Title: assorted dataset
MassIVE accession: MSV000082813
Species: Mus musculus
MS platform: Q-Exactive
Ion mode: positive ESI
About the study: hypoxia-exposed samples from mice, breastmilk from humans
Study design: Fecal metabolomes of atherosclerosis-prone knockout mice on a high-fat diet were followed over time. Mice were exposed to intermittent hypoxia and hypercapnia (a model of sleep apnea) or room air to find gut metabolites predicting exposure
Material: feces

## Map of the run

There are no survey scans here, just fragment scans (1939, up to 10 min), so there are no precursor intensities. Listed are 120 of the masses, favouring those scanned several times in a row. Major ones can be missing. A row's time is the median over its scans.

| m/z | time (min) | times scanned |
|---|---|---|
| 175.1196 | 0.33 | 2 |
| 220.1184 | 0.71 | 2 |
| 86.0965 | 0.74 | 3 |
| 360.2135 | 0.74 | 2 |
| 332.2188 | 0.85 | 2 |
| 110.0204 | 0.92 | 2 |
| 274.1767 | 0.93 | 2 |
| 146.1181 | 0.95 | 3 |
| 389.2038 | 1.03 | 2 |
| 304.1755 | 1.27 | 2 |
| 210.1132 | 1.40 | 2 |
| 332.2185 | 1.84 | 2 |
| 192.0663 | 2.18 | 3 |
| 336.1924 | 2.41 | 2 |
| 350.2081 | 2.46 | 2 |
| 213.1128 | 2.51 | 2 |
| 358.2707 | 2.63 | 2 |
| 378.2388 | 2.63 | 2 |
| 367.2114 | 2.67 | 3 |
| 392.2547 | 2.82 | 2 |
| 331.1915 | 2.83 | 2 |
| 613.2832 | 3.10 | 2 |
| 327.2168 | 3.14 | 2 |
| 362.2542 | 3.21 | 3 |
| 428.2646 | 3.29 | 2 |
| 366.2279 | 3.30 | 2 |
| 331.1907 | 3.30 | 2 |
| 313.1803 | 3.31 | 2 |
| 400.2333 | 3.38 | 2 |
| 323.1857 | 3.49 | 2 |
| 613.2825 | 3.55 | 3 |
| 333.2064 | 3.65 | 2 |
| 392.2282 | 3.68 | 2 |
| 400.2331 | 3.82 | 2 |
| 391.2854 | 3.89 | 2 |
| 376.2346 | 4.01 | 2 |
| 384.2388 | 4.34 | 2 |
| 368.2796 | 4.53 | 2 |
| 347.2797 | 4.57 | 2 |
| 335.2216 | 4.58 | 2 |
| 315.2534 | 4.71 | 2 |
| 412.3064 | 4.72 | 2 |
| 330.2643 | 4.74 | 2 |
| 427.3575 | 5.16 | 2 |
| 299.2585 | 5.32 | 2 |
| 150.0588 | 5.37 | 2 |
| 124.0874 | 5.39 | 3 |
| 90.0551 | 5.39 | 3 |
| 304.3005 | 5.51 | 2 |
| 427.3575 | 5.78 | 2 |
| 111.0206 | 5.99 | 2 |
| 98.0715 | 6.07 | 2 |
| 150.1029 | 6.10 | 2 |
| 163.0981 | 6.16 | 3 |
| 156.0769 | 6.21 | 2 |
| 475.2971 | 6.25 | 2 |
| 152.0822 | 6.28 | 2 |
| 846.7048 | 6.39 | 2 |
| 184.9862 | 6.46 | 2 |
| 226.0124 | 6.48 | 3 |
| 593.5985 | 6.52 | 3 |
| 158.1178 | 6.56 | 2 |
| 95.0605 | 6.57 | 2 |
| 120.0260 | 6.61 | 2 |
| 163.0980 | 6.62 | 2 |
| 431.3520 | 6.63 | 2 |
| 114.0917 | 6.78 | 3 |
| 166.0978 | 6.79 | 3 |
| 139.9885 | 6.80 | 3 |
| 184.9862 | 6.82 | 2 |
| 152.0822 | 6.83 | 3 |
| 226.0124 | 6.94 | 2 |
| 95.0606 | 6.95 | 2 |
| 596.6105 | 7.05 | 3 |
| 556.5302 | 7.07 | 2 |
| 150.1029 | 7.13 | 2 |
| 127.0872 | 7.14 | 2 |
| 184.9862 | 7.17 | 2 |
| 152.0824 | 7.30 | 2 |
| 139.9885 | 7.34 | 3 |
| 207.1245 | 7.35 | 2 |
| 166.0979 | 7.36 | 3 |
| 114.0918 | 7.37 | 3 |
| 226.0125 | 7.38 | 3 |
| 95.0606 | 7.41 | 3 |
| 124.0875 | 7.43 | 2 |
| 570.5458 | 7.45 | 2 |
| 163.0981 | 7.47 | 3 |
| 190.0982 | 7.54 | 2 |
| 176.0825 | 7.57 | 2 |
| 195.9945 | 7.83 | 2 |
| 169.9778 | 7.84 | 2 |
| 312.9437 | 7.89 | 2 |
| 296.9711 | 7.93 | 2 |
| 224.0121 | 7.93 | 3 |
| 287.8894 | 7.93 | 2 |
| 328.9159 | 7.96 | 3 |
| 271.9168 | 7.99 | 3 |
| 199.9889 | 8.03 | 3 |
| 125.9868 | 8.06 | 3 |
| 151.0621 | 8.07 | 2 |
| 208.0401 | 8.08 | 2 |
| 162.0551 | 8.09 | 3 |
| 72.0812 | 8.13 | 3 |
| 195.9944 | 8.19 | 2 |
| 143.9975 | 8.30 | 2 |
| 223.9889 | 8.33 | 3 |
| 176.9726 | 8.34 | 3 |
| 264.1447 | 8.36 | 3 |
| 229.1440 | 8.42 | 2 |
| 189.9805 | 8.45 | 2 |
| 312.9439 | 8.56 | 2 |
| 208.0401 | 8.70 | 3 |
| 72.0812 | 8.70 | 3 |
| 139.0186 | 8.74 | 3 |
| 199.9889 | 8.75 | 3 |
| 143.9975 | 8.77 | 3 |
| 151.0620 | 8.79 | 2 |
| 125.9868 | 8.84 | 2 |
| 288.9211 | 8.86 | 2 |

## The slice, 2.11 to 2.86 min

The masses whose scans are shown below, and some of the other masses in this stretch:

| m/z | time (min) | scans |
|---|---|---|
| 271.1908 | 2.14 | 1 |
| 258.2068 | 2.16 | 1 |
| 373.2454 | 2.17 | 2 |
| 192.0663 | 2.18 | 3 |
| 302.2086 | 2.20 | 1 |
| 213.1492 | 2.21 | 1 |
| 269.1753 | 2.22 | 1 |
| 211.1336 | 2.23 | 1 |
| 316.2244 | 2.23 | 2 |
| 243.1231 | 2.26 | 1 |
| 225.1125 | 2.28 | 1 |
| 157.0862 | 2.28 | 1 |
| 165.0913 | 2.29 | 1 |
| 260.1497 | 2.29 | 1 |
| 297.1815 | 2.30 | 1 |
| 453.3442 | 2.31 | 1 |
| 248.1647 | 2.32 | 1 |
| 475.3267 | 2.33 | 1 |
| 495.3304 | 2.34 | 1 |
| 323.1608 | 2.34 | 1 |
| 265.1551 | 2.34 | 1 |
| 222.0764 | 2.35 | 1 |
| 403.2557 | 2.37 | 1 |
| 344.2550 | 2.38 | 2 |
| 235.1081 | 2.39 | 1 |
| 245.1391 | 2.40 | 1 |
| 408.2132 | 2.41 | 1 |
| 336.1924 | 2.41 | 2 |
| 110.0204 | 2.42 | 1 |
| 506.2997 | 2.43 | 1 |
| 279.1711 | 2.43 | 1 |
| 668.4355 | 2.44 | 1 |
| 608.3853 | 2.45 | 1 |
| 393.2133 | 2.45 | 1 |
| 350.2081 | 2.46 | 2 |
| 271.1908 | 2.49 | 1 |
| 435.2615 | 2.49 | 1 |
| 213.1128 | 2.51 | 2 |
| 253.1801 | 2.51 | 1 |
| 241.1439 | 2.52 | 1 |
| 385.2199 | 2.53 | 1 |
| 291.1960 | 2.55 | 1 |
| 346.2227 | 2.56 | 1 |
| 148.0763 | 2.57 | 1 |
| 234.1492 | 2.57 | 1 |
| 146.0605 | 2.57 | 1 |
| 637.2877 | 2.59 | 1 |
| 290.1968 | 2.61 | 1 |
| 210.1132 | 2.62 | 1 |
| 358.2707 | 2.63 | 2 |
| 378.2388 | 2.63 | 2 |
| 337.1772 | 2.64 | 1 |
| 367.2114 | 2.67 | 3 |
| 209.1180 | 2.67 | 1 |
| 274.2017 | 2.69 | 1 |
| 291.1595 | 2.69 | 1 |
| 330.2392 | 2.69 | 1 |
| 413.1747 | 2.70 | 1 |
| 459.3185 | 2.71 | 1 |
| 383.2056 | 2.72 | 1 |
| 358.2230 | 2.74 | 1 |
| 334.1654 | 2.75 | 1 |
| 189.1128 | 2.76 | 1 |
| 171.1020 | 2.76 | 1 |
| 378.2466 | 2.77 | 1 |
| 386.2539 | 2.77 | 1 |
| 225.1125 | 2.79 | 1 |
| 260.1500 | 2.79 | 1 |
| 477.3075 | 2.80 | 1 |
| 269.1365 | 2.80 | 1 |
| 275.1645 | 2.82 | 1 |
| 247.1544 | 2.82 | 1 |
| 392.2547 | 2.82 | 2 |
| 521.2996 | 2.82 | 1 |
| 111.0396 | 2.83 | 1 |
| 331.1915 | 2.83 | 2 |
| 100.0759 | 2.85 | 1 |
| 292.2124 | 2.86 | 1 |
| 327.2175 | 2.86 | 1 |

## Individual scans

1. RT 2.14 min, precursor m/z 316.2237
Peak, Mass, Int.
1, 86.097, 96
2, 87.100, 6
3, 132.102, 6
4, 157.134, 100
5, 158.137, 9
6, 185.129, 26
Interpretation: Ion C15H30N3O4+, likely [M+H]+ of C15H29N3O4; structure open.
Peak assignments: 185.129: C9H17N2O2+; 157.134: C8H17N2O+; 132.102: C6H14NO2+; 86.097: C5H12N+
Structure candidates for C15H29N3O4 [M+H]+, most likely first: 0.08 Ala-Ile-Ile, CCC(C)C(NC(=O)C(NC(=O)C(C)N)C(C)CC)C(=O)O; 0.06 Ala-Ile-Leu, CCC(C)C(NC(=O)C(C)N)C(=O)NC(CC(C)C)C(=O)O; 0.05 Ala-Leu-Ile, CCC(C)C(NC(=O)C(CC(C)C)NC(=O)C(C)N)C(=O)O; 0.03 Ala-Leu-Leu, CC(C)CC(NC(=O)C(CC(C)C)NC(=O)C(C)N)C(=O)O; 0.78 not listed

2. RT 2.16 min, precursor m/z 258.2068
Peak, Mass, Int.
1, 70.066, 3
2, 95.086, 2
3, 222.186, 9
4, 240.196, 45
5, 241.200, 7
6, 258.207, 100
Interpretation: Ion C14H28NO3+, likely [M+H]+ of C14H27NO3; structure open.
Peak assignments: 258.207: C14H28NO3+ precursor; 240.196: C14H26NO2+ loss of H2O; 222.186: C14H24NO+ loss of 2 H2O; 95.086: C7H11+; 70.066: C4H8N+
Structure candidates for C14H27NO3 [M+H]+, most likely first: 0.21 CC1NC(CCCCCCCC(=O)O)CCC1O; 0.79 not listed

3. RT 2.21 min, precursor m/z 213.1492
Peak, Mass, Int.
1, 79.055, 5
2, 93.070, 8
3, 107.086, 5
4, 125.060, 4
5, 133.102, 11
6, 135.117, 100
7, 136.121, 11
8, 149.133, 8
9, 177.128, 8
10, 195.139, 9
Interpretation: The ion is C12H21O3+.
Peak assignments: 195.139: C12H19O2+ loss of H2O; 177.128: C12H17O+ loss of 2 H2O; 149.133: C11H17+ loss of CH2O2 + H2O; 135.117: C10H15+ loss of C2H6O3; 125.060: C7H9O2+ loss of C5H12O; 107.086: C8H11+; 93.070: C7H9+; 79.055: C6H7+

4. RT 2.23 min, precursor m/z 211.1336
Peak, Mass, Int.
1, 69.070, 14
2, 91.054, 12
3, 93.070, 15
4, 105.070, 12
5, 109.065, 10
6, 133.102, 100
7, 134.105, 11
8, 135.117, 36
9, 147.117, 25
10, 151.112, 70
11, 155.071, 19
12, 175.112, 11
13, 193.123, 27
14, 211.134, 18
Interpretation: Jasmonic acid, C12H18O3, [M+H]+, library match (level 2). SMILES CCC=CCC1C(=O)CCC1CC(=O)O.
Peak assignments: 211.134: C12H19O3+ precursor; 193.123: C12H17O2+ loss of H2O; 175.112: C12H15O+ loss of 2 H2O; 155.071: C8H11O3+ from *CC1C(=O)CCC1CC(=O)O; 151.112: C10H15O+ from *C1CCC(=O)C1CC=CCC; 147.117: C11H15+ loss of CH2O2 + H2O; 109.065: C7H9O+; 105.070: C8H9+; 93.070: C7H9+; 91.054: C7H7+; 69.070: C5H9+ from *CC=CCC

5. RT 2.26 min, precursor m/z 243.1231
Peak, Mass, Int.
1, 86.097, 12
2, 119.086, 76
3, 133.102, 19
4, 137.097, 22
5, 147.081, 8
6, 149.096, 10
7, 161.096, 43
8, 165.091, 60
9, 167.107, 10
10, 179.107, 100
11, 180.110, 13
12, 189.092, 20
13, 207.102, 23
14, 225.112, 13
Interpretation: Precursor ion composition C12H19O5+; no structure assigned.
Peak assignments: 225.112: C12H17O4+ loss of H2O; 207.102: C12H15O3+ loss of 2 H2O; 189.092: C12H13O2+ loss of 3 H2O; 179.107: C11H15O2+ loss of CH2O2 + H2O; 167.107: C10H15O2+ loss of C2H4O3; 165.091: C10H13O2+ loss of C2H6O3; 161.096: C11H13O+; 149.096: C10H13O+ loss of C2H6O4; 147.081: C10H11O+; 137.097: C9H13O+; 119.086: C9H11+

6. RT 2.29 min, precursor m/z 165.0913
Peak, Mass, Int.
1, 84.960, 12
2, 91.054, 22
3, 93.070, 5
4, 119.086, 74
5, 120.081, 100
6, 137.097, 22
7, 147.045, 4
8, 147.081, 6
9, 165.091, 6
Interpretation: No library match. No formula scored well. Losses from the precursor: CO to 137.097, CH2O2 to 119.086. Fragments with one fitting formula: 137.097 C9H13O+, 120.081 C8H10N+, 119.086 C9H11+, 93.070 C7H9+, 91.054 C7H7+. Possible markers: 120.081 (phenylalanine immonium), 91.054 (benzyl or tropylium).

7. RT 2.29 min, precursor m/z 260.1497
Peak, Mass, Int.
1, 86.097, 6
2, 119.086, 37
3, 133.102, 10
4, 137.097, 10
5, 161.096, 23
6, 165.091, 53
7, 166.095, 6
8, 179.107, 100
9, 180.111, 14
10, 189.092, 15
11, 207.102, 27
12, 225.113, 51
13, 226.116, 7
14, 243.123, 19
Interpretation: The ion is C12H22NO5+.
Peak assignments: 243.123: C12H19O5+ loss of NH3; 225.113: C12H17O4+ loss of H2O + NH3; 207.102: C12H15O3+ loss of 2 H2O + NH3; 189.092: C12H13O2+; 179.107: C11H15O2+; 165.091: C10H13O2+; 161.096: C11H13O+; 137.097: C9H13O+; 119.086: C9H11+

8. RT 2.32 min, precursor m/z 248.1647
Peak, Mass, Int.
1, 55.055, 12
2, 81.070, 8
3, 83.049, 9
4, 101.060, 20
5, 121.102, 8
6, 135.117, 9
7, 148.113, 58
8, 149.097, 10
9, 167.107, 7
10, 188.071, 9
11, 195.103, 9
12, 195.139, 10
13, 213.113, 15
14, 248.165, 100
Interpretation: The ion is C15H22NO2+. This scan alone may not settle the call.
Peak assignments: 248.165: C15H22NO2+ precursor; 195.139: C12H19O2+ loss of C3H3N; 167.107: C10H15O2+ loss of C5H7N; 149.097: C10H13O+ loss of C5H9NO; 148.113: C10H14N+; 135.117: C10H15+; 101.060: C5H9O2+; 83.049: C5H7O+; 81.070: C6H9+; 55.055: C4H7+

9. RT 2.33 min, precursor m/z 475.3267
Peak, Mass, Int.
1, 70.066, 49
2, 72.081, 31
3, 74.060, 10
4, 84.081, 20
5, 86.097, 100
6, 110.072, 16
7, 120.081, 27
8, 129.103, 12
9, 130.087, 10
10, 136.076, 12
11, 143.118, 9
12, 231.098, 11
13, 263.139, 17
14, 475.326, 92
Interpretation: Ion C24H44N4NaO4+, likely [M+Na]+ of C24H44N4O4; structure open. Likely class: Lactams. This ion alone may not settle the call.
Peak assignments: 475.326: C24H44N4NaO4+ precursor; 263.139: C14H19N2O3+; 231.098: C10H14N3NaO2+•; 143.118: C7H15N2O+; 136.076: C8H10NO+; 130.087: C6H12NO2+; 129.103: C6H13N2O+; 120.081: C8H10N+; 110.072: C5H8N3+; 86.097: C5H12N+; 84.081: C5H10N+; 74.060: C3H8NO+; 72.081: C4H10N+; 70.066: C4H8N+

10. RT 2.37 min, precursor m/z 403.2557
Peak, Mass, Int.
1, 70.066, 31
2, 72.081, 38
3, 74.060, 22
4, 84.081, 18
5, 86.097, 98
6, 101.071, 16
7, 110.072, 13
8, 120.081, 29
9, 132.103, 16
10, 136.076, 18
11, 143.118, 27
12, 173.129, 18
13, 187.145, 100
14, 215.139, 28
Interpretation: Ion C18H35N4O6+, likely [M+H]+ of C18H34N4O6; structure open.
Peak assignments: 215.139: C10H19N2O3+; 187.145: C9H19N2O2+; 173.129: C8H17N2O2+; 143.118: C7H15N2O+; 136.076: C8H10NO+; 132.103: C6H14NO2+; 120.081: C8H10N+; 110.072: C5H8N3+; 101.071: C4H9N2O+; 86.097: C5H12N+; 84.081: C5H10N+; 74.060: C3H8NO+; 72.081: C4H10N+; 70.066: C4H8N+

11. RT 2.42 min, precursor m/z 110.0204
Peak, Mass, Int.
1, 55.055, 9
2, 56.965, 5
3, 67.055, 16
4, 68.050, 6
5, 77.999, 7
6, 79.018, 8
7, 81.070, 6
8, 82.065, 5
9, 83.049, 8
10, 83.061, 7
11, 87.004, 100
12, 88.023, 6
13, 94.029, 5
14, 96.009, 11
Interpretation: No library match. No formula scored well.

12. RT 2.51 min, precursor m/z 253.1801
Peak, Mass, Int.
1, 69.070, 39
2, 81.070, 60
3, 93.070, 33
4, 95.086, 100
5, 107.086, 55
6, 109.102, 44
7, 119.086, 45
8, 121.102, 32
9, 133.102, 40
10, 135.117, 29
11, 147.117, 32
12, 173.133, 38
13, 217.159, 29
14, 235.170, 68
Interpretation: Ion C15H25O3+, likely [M+H]+ of C15H24O3; structure open.
Peak assignments: 235.170: C15H23O2+ loss of H2O; 217.159: C15H21O+ loss of 2 H2O; 173.133: C13H17+; 147.117: C11H15+; 135.117: C10H15+; 119.086: C9H11+; 109.102: C8H13+; 107.086: C8H11+; 95.086: C7H11+; 93.070: C7H9+; 81.070: C6H9+; 69.070: C5H9+

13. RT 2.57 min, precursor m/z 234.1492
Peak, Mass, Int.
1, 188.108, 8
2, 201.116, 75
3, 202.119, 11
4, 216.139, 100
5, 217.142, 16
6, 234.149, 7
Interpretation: The ion is C14H20NO2+.
Peak assignments: 234.149: C14H20NO2+ precursor; 216.139: C14H18NO+ loss of H2O; 201.116: C13H15NO+•; 188.108: C12H14NO+ loss of C2H6O

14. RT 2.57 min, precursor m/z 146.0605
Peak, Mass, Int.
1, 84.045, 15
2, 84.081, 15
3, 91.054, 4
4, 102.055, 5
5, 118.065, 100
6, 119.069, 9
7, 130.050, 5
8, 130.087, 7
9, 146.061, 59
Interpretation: The ion is C9H8NO+. Likely class: Indoles and derivatives.
Peak assignments: 146.061: C9H8NO+ precursor; 118.065: C8H8N+ loss of CO; 91.054: C7H7+ loss of C2HNO

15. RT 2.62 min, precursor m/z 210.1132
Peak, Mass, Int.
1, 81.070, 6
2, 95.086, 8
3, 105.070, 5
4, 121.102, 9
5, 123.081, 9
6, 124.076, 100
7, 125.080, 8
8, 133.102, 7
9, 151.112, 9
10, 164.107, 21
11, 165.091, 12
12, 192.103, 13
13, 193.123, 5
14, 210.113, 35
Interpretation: Ion C11H16NO3+, likely [M+H]+ of C11H15NO3; structure open.
Peak assignments: 210.113: C11H16NO3+ precursor; 192.103: C11H14NO2+ loss of H2O; 165.091: C10H13O2+ loss of CH3NO; 164.107: C10H14NO+ loss of CH2O2; 151.112: C10H15O+ loss of CHNO2; 124.076: C7H10NO+ loss of C4H6O2; 123.081: C8H11O+ loss of C3H5NO2; 105.070: C8H9+; 95.086: C7H11+; 81.070: C6H9+

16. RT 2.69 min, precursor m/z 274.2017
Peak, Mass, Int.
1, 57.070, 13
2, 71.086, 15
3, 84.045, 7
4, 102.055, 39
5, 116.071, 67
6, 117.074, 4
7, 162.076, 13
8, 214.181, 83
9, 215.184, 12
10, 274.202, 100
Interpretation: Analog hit: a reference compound | CCCCCCCCNC(CC(=O)O)C(=O)O | [M+H]+ | delta +28.0313 | +C2H4. That gives C14H27NO4 ([M+H]+). The formula is firmer than the structure.
Peak assignments: 274.202: C14H28NO4+ precursor; 214.181: C12H24NO2+ loss of C2H4O2; 162.076: C6H12NO4+; 116.071: C5H10NO2+; 102.055: C4H8NO2+; 84.045: C4H6NO+; 71.086: C5H11+; 57.070: C4H9+

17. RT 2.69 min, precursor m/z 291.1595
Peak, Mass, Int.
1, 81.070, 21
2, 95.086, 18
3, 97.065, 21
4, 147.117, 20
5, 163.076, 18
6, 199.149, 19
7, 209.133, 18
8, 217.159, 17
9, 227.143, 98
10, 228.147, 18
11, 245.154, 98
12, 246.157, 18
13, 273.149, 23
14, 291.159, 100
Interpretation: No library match. No formula scored well. Losses from the precursor: H2O to 273.149, CH2O2 to 245.154, CH2O2 + H2O to 227.143, C2H2O3 to 217.159. Fragments with one fitting formula: 147.117 C11H15+, 97.065 C6H9O+, 95.086 C7H11+, 81.070 C6H9+.

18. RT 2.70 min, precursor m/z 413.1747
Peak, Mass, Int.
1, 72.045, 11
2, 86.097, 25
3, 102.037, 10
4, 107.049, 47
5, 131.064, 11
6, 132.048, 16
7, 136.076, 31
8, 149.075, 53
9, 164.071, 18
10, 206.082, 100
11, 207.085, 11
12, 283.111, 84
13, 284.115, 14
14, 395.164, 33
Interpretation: Ion C19H29N2O6S+, likely [M+H]+ of C19H28N2O6S; structure open.
Peak assignments: 395.164: C19H27N2O5S+ loss of H2O; 283.111: C13H19N2O3S+; 206.082: C11H12NO3+; 164.071: C9H10NO2+; 149.075: C5H13N2OS+; 136.076: C8H10NO+; 132.048: C5H10NOS+; 131.064: C5H11N2S+; 107.049: C7H7O+; 102.037: C4H8NS+; 86.097: C5H12N+; 72.045: C3H6NO+
Structure candidates for C19H28N2O6S [M+H]+, most likely first: 0.17 CC(C)(CO)C(O)C(=O)NCCC(=O)NCCSC(=O)Cc1ccc(O)cc1 (in silico); 0.83 not listed

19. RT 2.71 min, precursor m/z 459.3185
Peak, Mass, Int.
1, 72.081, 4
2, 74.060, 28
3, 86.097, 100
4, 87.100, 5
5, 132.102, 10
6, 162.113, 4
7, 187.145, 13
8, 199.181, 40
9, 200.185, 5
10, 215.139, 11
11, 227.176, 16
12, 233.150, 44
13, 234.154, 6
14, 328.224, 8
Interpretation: Ion C22H43N4O6+, likely [M+H]+ of C22H42N4O6; structure open.
Peak assignments: 328.224: C16H30N3O4+; 233.150: C10H21N2O4+; 227.176: C12H23N2O2+; 215.139: C10H19N2O3+; 199.181: C11H23N2O+; 187.145: C9H19N2O2+; 162.113: C7H16NO3+; 132.102: C6H14NO2+; 86.097: C5H12N+; 74.060: C3H8NO+; 72.081: C4H10N+

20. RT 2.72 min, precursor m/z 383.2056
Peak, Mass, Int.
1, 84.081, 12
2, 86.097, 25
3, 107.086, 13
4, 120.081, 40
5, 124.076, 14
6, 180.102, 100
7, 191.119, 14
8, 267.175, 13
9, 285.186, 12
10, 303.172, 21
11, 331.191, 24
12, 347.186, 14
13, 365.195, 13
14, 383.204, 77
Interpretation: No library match. Candidate ion formulas, none certain: C14H32N4O6P+ 0.76. If right, neutral C14H31N4O6P, [M+H]+. If C14H32N4O6P+: fragments: 365.195 C14H30N4O5P+, 347.186 C14H28N4O4P+, 191.119 C11H15N2O+, 180.102 C10H14NO2+, 124.076 C7H10NO+, 120.081 C8H10N+, 107.086 C8H11+, 86.097 C5H12N+, 84.081 C5H10N+. Losses from the precursor: H2O to 365.195, 2 H2O to 347.186.

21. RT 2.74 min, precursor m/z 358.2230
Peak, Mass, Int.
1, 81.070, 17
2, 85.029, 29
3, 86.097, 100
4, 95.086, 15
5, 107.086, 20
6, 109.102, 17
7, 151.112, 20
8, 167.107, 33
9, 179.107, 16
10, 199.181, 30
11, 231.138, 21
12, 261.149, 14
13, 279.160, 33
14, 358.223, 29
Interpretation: Tentative composition C18H32NO6+.
Peak assignments: 358.223: C18H32NO6+ precursor; 279.160: C16H23O4+; 261.149: C16H21O3+; 231.138: C15H19O2+; 179.107: C11H15O2+; 167.107: C10H15O2+; 151.112: C10H15O+; 109.102: C8H13+; 107.086: C8H11+; 95.086: C7H11+; 86.097: C5H12N+; 85.029: C4H5O2+; 81.070: C6H9+

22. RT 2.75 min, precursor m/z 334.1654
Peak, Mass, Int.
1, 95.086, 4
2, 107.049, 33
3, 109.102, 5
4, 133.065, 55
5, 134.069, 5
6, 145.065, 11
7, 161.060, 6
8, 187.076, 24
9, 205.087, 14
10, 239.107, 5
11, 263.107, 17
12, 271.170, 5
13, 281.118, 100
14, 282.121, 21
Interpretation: Ion C18H24NO5+, likely [M+NH4]+ of C18H20O5; structure open.
Peak assignments: 281.118: C18H17O3+ loss of 2 H2O + NH3; 263.107: C18H15O2+; 239.107: C16H15O2+; 205.087: C12H13O3+; 187.076: C12H11O2+; 161.060: C10H9O2+; 145.065: C10H9O+; 133.065: C9H9O+; 109.102: C8H13+; 107.049: C7H7O+; 95.086: C7H11+

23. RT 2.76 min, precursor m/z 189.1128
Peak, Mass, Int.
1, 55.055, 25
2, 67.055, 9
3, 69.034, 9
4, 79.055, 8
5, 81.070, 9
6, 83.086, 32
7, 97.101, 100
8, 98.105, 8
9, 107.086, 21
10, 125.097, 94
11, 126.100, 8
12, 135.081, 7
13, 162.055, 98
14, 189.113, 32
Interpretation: The ion is C9H17O4+.
Peak assignments: 189.113: C9H17O4+ precursor; 135.081: C9H11O+ loss of 3 H2O; 125.097: C8H13O+ loss of CH2O2 + H2O; 107.086: C8H11+; 97.101: C7H13+ loss of C2H4O4; 83.086: C6H11+; 81.070: C6H9+; 79.055: C6H7+; 69.034: C4H5O+; 67.055: C5H7+; 55.055: C4H7+

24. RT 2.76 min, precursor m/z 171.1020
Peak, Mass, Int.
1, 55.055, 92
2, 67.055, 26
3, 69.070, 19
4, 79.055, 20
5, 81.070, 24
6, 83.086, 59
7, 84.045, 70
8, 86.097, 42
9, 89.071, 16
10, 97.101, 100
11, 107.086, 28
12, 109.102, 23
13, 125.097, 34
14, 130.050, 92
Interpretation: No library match. No formula scored well. Losses from the precursor: CH2O2 to 125.097, CH2O2 + H2O to 107.086, C2H2O3 to 97.101. Fragments with one fitting formula: 125.097 C8H13O+, 109.102 C8H13+, 107.086 C8H11+, 97.101 C7H13+, 83.086 C6H11+, 81.070 C6H9+, 79.055 C6H7+, 69.070 C5H9+, 67.055 C5H7+, 55.055 C4H7+.

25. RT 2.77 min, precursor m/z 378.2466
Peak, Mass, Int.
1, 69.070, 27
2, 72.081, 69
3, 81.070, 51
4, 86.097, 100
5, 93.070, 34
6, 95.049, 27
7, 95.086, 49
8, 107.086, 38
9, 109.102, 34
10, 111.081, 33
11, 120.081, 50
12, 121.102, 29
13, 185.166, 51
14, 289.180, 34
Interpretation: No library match. No formula scored well. Fragments with one fitting formula: 120.081 C8H10N+, 111.081 C7H11O+, 109.102 C8H13+, 107.086 C8H11+, 95.086 C7H11+, 95.049 C6H7O+, 93.070 C7H9+, 86.097 C5H12N+, 81.070 C6H9+, 72.081 C4H10N+, 69.070 C5H9+. Possible markers: 120.081 (phenylalanine immonium), 86.097 (leucine or isoleucine immonium).

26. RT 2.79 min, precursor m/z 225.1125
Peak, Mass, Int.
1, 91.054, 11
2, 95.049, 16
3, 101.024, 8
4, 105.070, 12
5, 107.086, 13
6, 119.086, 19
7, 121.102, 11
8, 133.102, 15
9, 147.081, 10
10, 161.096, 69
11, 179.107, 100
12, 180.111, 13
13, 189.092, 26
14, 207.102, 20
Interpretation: The ion is C12H17O4+. This ion alone may not settle the call.
Peak assignments: 207.102: C12H15O3+ loss of H2O; 189.092: C12H13O2+ loss of 2 H2O; 179.107: C11H15O2+ loss of CH2O2; 161.096: C11H13O+ loss of CH2O2 + H2O; 147.081: C10H11O+ loss of C2H6O3; 119.086: C9H11+; 107.086: C8H11+; 105.070: C8H9+; 101.024: C4H5O3+; 95.049: C6H7O+; 91.054: C7H7+

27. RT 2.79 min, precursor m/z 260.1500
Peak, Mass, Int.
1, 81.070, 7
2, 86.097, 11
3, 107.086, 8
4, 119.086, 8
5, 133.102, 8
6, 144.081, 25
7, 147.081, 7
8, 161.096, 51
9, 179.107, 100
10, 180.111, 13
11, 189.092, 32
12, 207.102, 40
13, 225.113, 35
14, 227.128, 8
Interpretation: The ion is C12H22NO5+.
Peak assignments: 225.113: C12H17O4+ loss of H2O + NH3; 207.102: C12H15O3+ loss of 2 H2O + NH3; 189.092: C12H13O2+; 179.107: C11H15O2+; 161.096: C11H13O+; 147.081: C10H11O+; 119.086: C9H11+; 107.086: C8H11+; 81.070: C6H9+

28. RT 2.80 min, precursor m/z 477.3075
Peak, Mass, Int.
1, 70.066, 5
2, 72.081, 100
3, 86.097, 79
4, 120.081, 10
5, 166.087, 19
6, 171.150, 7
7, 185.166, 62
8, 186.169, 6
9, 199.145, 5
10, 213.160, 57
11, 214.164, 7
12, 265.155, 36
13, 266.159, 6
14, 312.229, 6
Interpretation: Ion C25H41N4O5+, likely [M+H]+ of C25H40N4O5; structure open.
Peak assignments: 312.229: C16H30N3O3+; 265.155: C14H21N2O3+; 213.160: C11H21N2O2+; 199.145: C10H19N2O2+; 185.166: C10H21N2O+; 171.150: C9H19N2O+; 166.087: C9H12NO2+; 120.081: C8H10N+; 86.097: C5H12N+; 72.081: C4H10N+; 70.066: C4H8N+
Structure candidates for C25H40N4O5 [M+H]+, most likely first: 0.19 CCC(C)C(N)C(=O)NC(C(=O)NC(C(=O)NC(Cc1ccccc1)C(=O)O)C(C)C)C(C)C (in silico); 0.03 CC(C)CC(N)C(=O)NC(C(=O)NC(C(=O)NC(Cc1ccccc1)C(=O)O)C(C)C)C(C)C (in silico); 0.78 not listed

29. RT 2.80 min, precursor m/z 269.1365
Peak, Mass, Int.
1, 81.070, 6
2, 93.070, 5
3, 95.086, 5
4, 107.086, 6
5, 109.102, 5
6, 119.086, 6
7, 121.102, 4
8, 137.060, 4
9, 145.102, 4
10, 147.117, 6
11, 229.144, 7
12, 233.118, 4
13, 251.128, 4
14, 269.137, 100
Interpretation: Ion C12H22NaO5+, likely [M+Na]+ of C12H22O5; structure open. This ion alone may not settle the call.
Peak assignments: 269.137: C12H22NaO5+ precursor; 229.144: C12H21O4+ loss of HNaO; 147.117: C11H15+; 145.102: C11H13+; 137.060: C8H9O2+; 119.086: C9H11+; 109.102: C8H13+; 107.086: C8H11+; 95.086: C7H11+; 93.070: C7H9+; 81.070: C6H9+

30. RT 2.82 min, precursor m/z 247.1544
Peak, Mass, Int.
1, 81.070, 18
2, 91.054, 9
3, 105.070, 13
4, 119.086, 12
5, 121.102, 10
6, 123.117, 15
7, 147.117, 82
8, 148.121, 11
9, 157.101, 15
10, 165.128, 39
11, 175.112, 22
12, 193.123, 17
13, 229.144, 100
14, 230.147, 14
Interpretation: Comes out with scan 29, and together they fit one molecule, C12H22O5, as [M+Na]+ there and [M+H]+ here. That would make the ion C12H23O5+.
Peak assignments: 229.144: C12H21O4+ loss of H2O; 193.123: C12H17O2+ loss of 3 H2O; 175.112: C12H15O+; 165.128: C11H17O+; 157.101: C12H13+; 147.117: C11H15+; 123.117: C9H15+; 119.086: C9H11+; 105.070: C8H9+; 91.054: C7H7+; 81.070: C6H9+
Structure candidates for C12H22O5 [M+H]+, most likely first: 0.43 3-hydroxydodecanedioic acid, O=C(O)CCCCCCCCC(O)CC(=O)O; 0.08 6-hydroxydodecanedioic acid, O=C(O)CCCCCC(O)CCCCC(=O)O; 0.05 5-hydroxydodecanedioic acid, O=C(O)CCCCCCC(O)CCCC(=O)O; 0.44 not listed

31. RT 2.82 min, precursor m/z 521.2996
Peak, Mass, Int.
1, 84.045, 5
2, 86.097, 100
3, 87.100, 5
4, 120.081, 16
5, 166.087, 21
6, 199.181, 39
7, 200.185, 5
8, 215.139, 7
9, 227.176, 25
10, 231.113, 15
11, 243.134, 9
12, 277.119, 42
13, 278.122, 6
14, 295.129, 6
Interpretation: Ion C26H41N4O7+, likely [M+H]+ of C26H40N4O7; structure open.
Peak assignments: 295.129: C14H19N2O5+; 277.119: C14H17N2O4+; 243.134: C11H19N2O4+; 231.113: C13H15N2O2+; 227.176: C12H23N2O2+; 215.139: C10H19N2O3+; 199.181: C11H23N2O+; 166.087: C9H12NO2+; 120.081: C8H10N+; 86.097: C5H12N+; 84.045: C4H6NO+
Structure candidates for C26H40N4O7 [M+H]+, most likely first: 0.11 CCC(C)C(N)C(=O)NC(C(=O)NC(CCC(=O)O)C(=O)NC(Cc1ccccc1)C(=O)O)C(C)CC (in silico); 0.04 CCC(C)C(N)C(=O)NC(CC(C)C)C(=O)NC(CCC(=O)O)C(=O)NC(Cc1ccccc1)C(=O)O (in silico); 0.04 CCC(C)C(NC(=O)C(N)CC(C)C)C(=O)NC(CCC(=O)O)C(=O)NC(Cc1ccccc1)C(=O)O (in silico); 0.81 not listed

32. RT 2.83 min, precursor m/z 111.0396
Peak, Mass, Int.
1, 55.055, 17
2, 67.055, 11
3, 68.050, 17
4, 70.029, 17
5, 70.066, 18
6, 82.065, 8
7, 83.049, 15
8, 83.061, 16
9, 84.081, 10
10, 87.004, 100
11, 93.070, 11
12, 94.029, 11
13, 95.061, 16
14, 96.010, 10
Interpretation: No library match. No formula scored well.

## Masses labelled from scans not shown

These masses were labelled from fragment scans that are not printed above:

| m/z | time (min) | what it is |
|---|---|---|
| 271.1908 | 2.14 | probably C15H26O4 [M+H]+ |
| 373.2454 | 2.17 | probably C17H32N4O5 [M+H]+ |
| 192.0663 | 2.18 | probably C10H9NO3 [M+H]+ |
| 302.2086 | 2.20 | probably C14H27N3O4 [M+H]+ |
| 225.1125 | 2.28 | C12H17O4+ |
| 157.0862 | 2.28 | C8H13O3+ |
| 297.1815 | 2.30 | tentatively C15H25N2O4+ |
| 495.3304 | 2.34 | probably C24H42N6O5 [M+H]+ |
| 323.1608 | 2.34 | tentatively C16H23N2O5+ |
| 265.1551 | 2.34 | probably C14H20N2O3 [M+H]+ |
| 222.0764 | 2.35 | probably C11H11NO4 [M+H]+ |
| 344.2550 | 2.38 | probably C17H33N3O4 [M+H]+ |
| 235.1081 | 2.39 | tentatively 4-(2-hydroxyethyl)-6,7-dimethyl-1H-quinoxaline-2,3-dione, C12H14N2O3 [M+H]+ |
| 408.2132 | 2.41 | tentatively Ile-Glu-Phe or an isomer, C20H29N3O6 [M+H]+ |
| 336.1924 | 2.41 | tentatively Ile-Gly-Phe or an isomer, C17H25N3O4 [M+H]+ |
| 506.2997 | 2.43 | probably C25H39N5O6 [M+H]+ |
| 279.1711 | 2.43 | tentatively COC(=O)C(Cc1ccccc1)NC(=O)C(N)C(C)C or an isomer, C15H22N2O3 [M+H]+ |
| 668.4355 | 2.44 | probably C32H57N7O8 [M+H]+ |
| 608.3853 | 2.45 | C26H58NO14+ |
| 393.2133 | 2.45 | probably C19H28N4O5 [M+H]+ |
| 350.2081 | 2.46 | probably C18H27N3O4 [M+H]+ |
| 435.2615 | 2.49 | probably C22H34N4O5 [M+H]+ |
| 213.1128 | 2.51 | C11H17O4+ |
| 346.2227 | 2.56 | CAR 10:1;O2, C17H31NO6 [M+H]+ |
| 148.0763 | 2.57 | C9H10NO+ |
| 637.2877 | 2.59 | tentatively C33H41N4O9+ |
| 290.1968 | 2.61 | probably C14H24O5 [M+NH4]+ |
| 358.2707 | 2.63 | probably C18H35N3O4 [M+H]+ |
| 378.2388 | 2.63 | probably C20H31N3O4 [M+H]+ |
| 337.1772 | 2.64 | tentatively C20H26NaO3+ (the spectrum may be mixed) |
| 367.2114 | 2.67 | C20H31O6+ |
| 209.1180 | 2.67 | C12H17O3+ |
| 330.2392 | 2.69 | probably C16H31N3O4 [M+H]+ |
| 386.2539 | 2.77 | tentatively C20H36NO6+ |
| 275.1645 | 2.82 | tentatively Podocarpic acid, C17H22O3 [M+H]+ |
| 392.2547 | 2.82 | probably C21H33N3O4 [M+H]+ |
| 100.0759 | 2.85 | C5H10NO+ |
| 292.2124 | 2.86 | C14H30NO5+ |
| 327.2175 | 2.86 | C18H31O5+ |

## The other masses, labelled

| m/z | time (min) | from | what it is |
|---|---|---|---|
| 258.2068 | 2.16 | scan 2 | probably C14H27NO3 [M+H]+ |
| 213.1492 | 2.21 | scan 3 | C12H21O3+ |
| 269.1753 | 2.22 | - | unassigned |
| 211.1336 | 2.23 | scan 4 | putatively Jasmonic acid, C12H18O3 [M+H]+ |
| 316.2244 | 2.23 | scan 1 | probably C15H29N3O4 [M+H]+ |
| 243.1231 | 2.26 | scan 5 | C12H19O5+ |
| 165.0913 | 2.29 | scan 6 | unassigned |
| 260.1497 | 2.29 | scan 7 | C12H22NO5+ |
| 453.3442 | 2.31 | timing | probably [M+H]+ of the molecule that gives 475.3267 (C24H44N4O4) |
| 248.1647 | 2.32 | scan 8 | probably C15H22NO2+ |
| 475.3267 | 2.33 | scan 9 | probably C24H44N4O4 [M+Na]+ |
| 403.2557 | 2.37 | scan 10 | probably C18H34N4O6 [M+H]+ |
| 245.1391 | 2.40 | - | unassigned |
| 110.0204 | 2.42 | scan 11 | unassigned |
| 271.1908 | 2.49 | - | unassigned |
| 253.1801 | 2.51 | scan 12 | probably C15H24O3 [M+H]+ |
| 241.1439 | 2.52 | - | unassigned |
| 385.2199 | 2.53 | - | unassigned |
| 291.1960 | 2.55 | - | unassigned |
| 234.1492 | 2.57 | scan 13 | C14H20NO2+ |
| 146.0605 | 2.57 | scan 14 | C9H8NO+ |
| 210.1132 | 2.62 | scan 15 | probably C11H15NO3 [M+H]+ |
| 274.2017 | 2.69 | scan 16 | probably C14H27NO4 [M+H]+ |
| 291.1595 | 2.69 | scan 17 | unassigned |
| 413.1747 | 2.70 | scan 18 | probably C19H28N2O6S [M+H]+ |
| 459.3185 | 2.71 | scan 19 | probably C22H42N4O6 [M+H]+ |
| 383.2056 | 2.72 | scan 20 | unassigned |
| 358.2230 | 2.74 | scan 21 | tentatively C18H32NO6+ |
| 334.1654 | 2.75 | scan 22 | probably C18H20O5 [M+NH4]+ |
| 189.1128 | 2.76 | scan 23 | C9H17O4+ |
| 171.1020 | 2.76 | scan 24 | unassigned |
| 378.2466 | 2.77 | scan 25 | unassigned |
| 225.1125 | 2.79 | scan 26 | probably C12H17O4+ |
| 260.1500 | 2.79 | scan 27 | C12H22NO5+ |
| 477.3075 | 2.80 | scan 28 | probably C25H40N4O5 [M+H]+ |
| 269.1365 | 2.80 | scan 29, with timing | probably [M+Na]+ of the molecule that gives 247.1544 (C12H22O5) |
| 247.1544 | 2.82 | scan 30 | probably C12H22O5 [M+H]+ |
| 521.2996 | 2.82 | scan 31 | probably C26H40N4O7 [M+H]+ |
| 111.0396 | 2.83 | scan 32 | unassigned |
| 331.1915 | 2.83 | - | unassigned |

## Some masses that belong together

- At 2.33 min, 2 masses probably come from one molecule, C24H44N4O4: 475.3267 [M+Na]+ and 453.3442 [M+H]+.
- At 2.82 min, 2 masses probably come from one molecule, C12H22O5: 247.1544 [M+H]+ and 269.1365 [M+Na]+.